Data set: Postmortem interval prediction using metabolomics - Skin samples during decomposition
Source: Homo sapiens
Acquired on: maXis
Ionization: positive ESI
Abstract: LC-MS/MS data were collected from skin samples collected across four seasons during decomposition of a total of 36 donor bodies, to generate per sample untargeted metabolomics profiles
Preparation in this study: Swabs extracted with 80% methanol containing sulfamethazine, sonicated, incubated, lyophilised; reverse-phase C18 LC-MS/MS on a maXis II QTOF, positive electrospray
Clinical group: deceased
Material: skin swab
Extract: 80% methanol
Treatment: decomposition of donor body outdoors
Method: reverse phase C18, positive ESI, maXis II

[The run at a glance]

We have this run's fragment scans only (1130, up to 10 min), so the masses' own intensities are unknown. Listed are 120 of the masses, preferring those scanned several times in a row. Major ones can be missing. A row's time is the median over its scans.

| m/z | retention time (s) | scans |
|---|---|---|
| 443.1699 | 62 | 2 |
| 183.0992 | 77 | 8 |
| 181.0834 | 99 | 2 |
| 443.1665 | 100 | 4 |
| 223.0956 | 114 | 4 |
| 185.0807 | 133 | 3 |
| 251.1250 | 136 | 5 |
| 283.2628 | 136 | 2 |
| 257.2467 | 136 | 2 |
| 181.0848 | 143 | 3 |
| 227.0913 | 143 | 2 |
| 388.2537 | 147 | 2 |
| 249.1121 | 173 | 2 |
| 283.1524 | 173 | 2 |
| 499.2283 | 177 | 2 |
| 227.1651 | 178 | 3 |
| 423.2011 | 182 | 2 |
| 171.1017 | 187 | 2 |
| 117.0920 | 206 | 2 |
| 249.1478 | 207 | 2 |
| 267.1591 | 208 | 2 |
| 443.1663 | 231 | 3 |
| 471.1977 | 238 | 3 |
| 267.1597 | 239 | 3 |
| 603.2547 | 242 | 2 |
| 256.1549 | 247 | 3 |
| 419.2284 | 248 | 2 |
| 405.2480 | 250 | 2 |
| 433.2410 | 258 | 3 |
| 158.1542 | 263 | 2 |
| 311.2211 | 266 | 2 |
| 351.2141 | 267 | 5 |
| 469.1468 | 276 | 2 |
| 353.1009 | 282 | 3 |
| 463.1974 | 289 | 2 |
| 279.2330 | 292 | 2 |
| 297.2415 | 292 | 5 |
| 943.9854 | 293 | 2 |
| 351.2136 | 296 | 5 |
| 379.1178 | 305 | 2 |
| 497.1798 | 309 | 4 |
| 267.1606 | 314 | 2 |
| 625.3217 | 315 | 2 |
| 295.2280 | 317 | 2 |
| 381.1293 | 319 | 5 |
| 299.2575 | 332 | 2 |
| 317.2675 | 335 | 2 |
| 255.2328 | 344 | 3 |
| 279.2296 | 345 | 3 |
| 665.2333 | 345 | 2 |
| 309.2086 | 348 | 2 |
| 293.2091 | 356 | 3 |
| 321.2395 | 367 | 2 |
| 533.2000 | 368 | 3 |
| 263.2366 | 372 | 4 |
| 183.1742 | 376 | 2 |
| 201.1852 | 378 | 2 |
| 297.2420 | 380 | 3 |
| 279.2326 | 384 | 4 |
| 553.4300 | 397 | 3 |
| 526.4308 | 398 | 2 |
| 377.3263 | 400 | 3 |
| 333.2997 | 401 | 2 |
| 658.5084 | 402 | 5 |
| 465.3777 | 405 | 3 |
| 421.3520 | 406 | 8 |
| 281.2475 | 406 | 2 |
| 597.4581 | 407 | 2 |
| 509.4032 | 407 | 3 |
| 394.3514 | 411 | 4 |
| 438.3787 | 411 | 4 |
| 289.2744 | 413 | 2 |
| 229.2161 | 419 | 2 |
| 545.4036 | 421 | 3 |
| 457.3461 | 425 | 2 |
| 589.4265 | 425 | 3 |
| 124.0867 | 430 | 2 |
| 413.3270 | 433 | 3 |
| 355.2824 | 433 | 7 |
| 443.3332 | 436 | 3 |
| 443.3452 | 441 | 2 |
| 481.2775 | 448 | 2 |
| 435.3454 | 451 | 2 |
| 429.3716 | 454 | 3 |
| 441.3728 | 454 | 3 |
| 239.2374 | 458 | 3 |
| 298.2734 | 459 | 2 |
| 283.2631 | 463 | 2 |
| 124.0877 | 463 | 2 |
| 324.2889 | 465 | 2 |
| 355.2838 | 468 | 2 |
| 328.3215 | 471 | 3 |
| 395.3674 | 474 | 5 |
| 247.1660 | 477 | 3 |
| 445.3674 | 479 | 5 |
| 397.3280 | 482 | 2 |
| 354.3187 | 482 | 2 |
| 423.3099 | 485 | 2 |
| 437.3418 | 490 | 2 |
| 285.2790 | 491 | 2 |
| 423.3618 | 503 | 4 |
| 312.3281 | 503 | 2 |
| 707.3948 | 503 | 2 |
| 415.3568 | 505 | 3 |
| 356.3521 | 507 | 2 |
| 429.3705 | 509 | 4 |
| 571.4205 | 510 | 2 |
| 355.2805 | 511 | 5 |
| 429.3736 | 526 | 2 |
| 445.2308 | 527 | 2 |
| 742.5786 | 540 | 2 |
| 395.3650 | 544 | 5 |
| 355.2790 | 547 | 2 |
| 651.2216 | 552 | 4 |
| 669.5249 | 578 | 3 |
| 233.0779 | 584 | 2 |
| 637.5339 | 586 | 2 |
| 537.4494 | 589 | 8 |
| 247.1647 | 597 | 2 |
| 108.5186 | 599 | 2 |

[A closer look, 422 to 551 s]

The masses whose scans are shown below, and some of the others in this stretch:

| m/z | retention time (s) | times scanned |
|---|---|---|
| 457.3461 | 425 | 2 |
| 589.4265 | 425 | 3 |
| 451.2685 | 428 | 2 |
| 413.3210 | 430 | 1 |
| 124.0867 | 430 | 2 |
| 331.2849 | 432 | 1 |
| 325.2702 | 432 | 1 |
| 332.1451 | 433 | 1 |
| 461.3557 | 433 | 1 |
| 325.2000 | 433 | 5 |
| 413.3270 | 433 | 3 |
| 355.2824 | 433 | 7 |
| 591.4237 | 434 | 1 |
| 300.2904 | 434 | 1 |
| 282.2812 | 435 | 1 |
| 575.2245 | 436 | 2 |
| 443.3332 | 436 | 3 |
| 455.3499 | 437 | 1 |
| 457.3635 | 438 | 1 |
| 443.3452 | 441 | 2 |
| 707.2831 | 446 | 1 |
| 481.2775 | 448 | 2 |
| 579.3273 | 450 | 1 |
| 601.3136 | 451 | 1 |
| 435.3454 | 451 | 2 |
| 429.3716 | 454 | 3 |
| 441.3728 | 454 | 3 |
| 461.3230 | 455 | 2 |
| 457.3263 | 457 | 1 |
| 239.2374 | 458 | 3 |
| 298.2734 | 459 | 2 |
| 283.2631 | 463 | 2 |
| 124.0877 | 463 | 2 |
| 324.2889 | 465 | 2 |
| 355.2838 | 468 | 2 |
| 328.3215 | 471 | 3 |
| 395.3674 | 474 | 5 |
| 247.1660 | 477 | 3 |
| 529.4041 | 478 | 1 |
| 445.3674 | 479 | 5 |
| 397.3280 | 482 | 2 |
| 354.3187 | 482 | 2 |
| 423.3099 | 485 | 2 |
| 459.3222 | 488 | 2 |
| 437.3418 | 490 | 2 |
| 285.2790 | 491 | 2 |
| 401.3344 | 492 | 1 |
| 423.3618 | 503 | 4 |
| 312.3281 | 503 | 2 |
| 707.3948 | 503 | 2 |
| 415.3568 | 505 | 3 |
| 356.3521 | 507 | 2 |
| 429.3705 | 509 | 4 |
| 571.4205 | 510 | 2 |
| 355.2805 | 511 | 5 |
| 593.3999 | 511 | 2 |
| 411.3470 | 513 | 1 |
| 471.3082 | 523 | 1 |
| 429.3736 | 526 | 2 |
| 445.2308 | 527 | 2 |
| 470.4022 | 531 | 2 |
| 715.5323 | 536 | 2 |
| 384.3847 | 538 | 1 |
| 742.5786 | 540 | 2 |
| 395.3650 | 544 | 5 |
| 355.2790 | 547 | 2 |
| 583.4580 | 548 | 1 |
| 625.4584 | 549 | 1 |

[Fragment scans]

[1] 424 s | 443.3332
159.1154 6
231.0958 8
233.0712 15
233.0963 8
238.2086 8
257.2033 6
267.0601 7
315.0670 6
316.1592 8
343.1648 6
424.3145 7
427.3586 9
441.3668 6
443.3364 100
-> Tentative composition C23H48NaO6+. This ion alone may not settle the call.

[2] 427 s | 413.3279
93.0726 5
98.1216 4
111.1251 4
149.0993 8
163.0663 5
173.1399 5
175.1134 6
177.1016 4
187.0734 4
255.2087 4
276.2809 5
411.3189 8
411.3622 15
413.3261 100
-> Tentative composition C24H45O5+. This scan alone may not settle the call.

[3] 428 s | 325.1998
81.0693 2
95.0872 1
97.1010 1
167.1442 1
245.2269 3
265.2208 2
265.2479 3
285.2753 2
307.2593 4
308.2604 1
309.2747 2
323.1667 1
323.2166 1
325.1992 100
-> Fragments with one fitting formula: 97.1010 C7H13+, 95.0872 C7H11+.

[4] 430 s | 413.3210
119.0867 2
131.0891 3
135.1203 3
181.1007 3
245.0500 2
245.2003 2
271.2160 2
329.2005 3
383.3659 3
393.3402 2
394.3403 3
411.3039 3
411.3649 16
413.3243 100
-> Tentative composition C24H45O5+. This scan alone may not settle the call.

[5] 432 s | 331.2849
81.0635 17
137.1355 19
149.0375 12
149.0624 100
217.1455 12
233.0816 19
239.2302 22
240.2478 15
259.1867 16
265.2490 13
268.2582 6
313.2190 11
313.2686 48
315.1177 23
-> Composition C19H39O4+; not identified further. This scan alone may not settle the call. Some main peaks are unassigned, so the spectrum may be mixed.

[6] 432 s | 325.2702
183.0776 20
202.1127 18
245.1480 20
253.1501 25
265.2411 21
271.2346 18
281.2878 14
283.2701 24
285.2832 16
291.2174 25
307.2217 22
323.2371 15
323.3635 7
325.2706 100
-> Tentative composition C20H37O3+. This scan alone may not settle the call.

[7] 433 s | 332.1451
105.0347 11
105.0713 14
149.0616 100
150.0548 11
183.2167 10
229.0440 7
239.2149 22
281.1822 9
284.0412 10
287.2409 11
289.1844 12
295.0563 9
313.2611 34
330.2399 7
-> Composition C18H22NO5+; not identified further. This scan alone may not settle the call.
Peaks: 150.0548 C8H8NO2+; 149.0616 C9H9O2+; 105.0713 C8H9+; 105.0347 C7H5O+

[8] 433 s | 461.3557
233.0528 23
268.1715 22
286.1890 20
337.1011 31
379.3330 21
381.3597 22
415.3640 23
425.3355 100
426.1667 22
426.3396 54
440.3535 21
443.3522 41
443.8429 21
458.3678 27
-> Tentative composition C29H49O4+. This scan alone may not settle the call. Some main peaks are unassigned, so the spectrum may be mixed.

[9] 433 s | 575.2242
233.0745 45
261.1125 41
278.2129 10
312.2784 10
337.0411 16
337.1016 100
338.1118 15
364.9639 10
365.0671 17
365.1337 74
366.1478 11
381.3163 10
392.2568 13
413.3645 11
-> Ion C31H36NaO9+, likely [M+Na]+ of C31H36O9; structure open. This scan alone may not settle the call.
Peaks: 365.1337 C20H22NaO5+; 337.1016 C18H18NaO5+

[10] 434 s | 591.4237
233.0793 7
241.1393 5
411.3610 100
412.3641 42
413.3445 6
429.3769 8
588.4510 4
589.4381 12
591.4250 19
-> Ion C35H59O7+, likely [M+H]+ of C35H58O7; structure open.
Ranked candidates for C35H58O7 [M+H]+: CCC(CCC(C)C1CCC2C3C(=O)C=C4CC(OC5OC(CO)C(O)C(O)C5O)CCC4(C)C3CCC12C)C(C)C (0.47); not listed (0.53)
Peaks: 591.4250 precursor; 429.3769 C29H49O2+; 413.3445 C28H45O2+; 411.3610 C29H47O+; 233.0793 C13H13O4+

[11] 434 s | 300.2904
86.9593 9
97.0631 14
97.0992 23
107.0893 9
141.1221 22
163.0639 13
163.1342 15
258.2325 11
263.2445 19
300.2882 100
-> Composition C18H38NO2+; not identified further. This scan alone may not settle the call.

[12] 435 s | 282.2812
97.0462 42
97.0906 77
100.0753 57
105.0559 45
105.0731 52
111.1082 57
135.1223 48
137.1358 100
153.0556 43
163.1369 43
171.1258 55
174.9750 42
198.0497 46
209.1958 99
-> Composition C18H36NO+; not identified further. This scan alone may not settle the call. Some main peaks are unassigned, so the spectrum may be mixed.

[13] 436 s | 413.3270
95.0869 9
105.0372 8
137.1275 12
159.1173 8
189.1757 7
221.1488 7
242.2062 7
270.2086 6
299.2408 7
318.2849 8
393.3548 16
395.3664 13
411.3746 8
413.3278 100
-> Fragments with one fitting formula: 159.1173 C12H15+, 95.0869 C7H11+.

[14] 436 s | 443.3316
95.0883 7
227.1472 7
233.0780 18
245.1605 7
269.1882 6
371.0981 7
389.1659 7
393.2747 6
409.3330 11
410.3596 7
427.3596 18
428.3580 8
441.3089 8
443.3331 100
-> Unassigned.

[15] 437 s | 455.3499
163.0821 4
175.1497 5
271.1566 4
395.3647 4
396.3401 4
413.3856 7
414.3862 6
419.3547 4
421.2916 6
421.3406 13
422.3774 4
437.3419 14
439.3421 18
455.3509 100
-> Tentative composition C30H47O3+.

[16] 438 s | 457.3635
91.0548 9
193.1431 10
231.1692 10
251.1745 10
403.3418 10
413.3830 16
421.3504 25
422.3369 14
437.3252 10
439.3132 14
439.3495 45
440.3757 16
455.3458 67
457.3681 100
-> Tentative composition C30H49O3+. This scan alone may not settle the call.

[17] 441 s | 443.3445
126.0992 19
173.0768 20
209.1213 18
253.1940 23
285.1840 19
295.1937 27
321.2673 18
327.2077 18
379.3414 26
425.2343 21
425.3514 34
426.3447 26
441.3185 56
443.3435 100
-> No confident match or formula.

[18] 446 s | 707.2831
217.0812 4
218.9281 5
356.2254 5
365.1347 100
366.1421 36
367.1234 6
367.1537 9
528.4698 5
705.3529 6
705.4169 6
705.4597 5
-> Likely Di(propylene glycol) dibenzoate, CC(COCC(C)OC(=O)c1ccccc1)OC(=O)c1ccccc1 (C20H22O5, [2M+Na]+). This ion alone may not settle the call.
Peaks: 217.0812 C11H14NaO3+

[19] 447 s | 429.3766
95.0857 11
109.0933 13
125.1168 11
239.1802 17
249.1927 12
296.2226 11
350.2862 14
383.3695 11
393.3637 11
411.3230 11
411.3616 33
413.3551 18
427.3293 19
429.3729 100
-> Tentative composition C29H49O2+. This scan alone may not settle the call.

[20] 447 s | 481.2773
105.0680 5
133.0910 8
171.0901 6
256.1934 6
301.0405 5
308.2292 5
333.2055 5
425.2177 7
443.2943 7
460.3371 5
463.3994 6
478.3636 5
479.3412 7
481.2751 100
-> Composition C24H42NaO8+; not identified further. This ion alone may not settle the call.

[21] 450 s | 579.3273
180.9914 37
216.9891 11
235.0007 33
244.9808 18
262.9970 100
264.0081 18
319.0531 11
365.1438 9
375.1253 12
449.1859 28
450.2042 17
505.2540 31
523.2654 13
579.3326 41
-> Tentative composition C28H52O10P+. This scan alone may not settle the call.

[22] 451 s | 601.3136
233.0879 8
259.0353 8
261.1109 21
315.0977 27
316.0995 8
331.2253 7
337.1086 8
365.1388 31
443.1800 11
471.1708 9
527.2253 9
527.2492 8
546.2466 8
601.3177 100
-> Tentative composition C28H51NaO10P+. This scan alone may not settle the call.
Peaks: 601.3177 precursor; 471.1708 C20H33NaO9P+; 443.1800 C19H33NaO8P+

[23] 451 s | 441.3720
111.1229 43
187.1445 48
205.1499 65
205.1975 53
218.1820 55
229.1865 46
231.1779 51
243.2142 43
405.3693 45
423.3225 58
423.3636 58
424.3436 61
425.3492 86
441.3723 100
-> Tentative composition C30H49O2+. This scan alone may not settle the call. Some main peaks are unassigned, so the spectrum may be mixed.

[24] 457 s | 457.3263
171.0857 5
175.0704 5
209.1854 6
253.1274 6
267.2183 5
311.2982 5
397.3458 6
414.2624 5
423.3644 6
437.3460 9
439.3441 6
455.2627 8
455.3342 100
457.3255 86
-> Tentative composition C27H46NaO4+. This ion alone may not settle the call.

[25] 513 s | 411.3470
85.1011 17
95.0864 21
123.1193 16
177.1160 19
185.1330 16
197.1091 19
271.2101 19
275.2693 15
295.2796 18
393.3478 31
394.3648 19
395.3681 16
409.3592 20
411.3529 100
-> Fragments with one fitting formula: 95.0864 C7H11+, 85.1011 C6H13+.

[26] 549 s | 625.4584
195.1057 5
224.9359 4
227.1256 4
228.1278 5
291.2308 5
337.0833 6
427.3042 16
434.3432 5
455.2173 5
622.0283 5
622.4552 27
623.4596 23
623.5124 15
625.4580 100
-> Tentative composition C34H66NaO8+. This ion alone may not settle the call.

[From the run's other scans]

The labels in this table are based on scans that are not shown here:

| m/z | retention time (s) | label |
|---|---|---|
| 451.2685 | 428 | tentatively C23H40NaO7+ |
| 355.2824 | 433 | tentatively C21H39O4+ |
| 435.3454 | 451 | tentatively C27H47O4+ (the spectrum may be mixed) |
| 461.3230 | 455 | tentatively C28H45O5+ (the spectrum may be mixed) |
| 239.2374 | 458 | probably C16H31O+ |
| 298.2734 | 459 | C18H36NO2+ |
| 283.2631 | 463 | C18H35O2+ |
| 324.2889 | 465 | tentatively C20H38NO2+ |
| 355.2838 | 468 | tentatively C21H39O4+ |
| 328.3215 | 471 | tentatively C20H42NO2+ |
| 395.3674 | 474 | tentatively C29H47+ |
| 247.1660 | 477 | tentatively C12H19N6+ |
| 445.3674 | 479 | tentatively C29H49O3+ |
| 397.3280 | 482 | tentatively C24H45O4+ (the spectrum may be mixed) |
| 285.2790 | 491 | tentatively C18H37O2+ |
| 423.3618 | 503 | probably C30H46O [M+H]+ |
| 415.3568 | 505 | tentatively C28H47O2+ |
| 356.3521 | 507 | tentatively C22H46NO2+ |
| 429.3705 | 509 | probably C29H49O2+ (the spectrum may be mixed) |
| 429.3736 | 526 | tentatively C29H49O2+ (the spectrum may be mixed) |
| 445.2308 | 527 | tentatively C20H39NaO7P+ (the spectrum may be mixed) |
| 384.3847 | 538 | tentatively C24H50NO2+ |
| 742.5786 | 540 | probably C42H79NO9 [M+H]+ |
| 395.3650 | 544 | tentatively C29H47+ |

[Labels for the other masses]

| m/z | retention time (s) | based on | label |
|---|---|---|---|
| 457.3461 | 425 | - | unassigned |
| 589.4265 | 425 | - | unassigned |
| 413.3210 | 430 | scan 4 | tentatively C24H45O5+ |
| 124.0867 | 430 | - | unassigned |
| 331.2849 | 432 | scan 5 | probably C19H39O4+ (the spectrum may be mixed) |
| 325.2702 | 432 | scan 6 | tentatively C20H37O3+ |
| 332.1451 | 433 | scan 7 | probably C18H22NO5+ |
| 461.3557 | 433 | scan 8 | tentatively C29H49O4+ (the spectrum may be mixed) |
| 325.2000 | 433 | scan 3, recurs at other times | unassigned (perhaps background, or a peak's tail) |
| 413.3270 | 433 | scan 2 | tentatively C24H45O5+ |
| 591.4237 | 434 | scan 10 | probably C35H58O7 [M+H]+ |
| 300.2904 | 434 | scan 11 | probably C18H38NO2+ |
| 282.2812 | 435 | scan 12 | probably C18H36NO+ (the spectrum may be mixed) |
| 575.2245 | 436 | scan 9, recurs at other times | probably C31H36O9 [M+Na]+ (perhaps background, or a peak's tail) |
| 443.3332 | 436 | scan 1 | tentatively C23H48NaO6+ |
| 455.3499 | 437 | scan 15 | tentatively C30H47O3+ |
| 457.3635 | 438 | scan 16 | tentatively C30H49O3+ |
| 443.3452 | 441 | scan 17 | unassigned |
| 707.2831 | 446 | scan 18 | likely Di(propylene glycol) dibenzoate, C20H22O5 [2M+Na]+, usually a lab contaminant |
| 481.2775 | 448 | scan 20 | probably C24H42NaO8+ |
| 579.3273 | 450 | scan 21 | tentatively C28H52O10P+ |
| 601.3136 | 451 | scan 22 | tentatively C28H51NaO10P+ |
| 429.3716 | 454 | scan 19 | tentatively C29H49O2+ |
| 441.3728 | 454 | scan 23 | tentatively C30H49O2+ (the spectrum may be mixed) |
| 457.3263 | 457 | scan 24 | tentatively C27H46NaO4+ |
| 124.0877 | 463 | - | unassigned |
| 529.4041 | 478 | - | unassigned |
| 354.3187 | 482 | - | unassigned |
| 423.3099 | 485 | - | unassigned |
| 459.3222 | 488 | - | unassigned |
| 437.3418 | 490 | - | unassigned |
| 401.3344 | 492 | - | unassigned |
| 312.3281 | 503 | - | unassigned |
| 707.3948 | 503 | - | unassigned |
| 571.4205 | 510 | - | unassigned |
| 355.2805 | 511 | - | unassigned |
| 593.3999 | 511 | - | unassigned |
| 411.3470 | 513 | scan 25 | unassigned |
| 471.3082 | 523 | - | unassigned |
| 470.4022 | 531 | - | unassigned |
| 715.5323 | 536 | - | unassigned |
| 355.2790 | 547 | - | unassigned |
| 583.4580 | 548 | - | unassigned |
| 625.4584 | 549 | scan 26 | tentatively C34H66NaO8+ |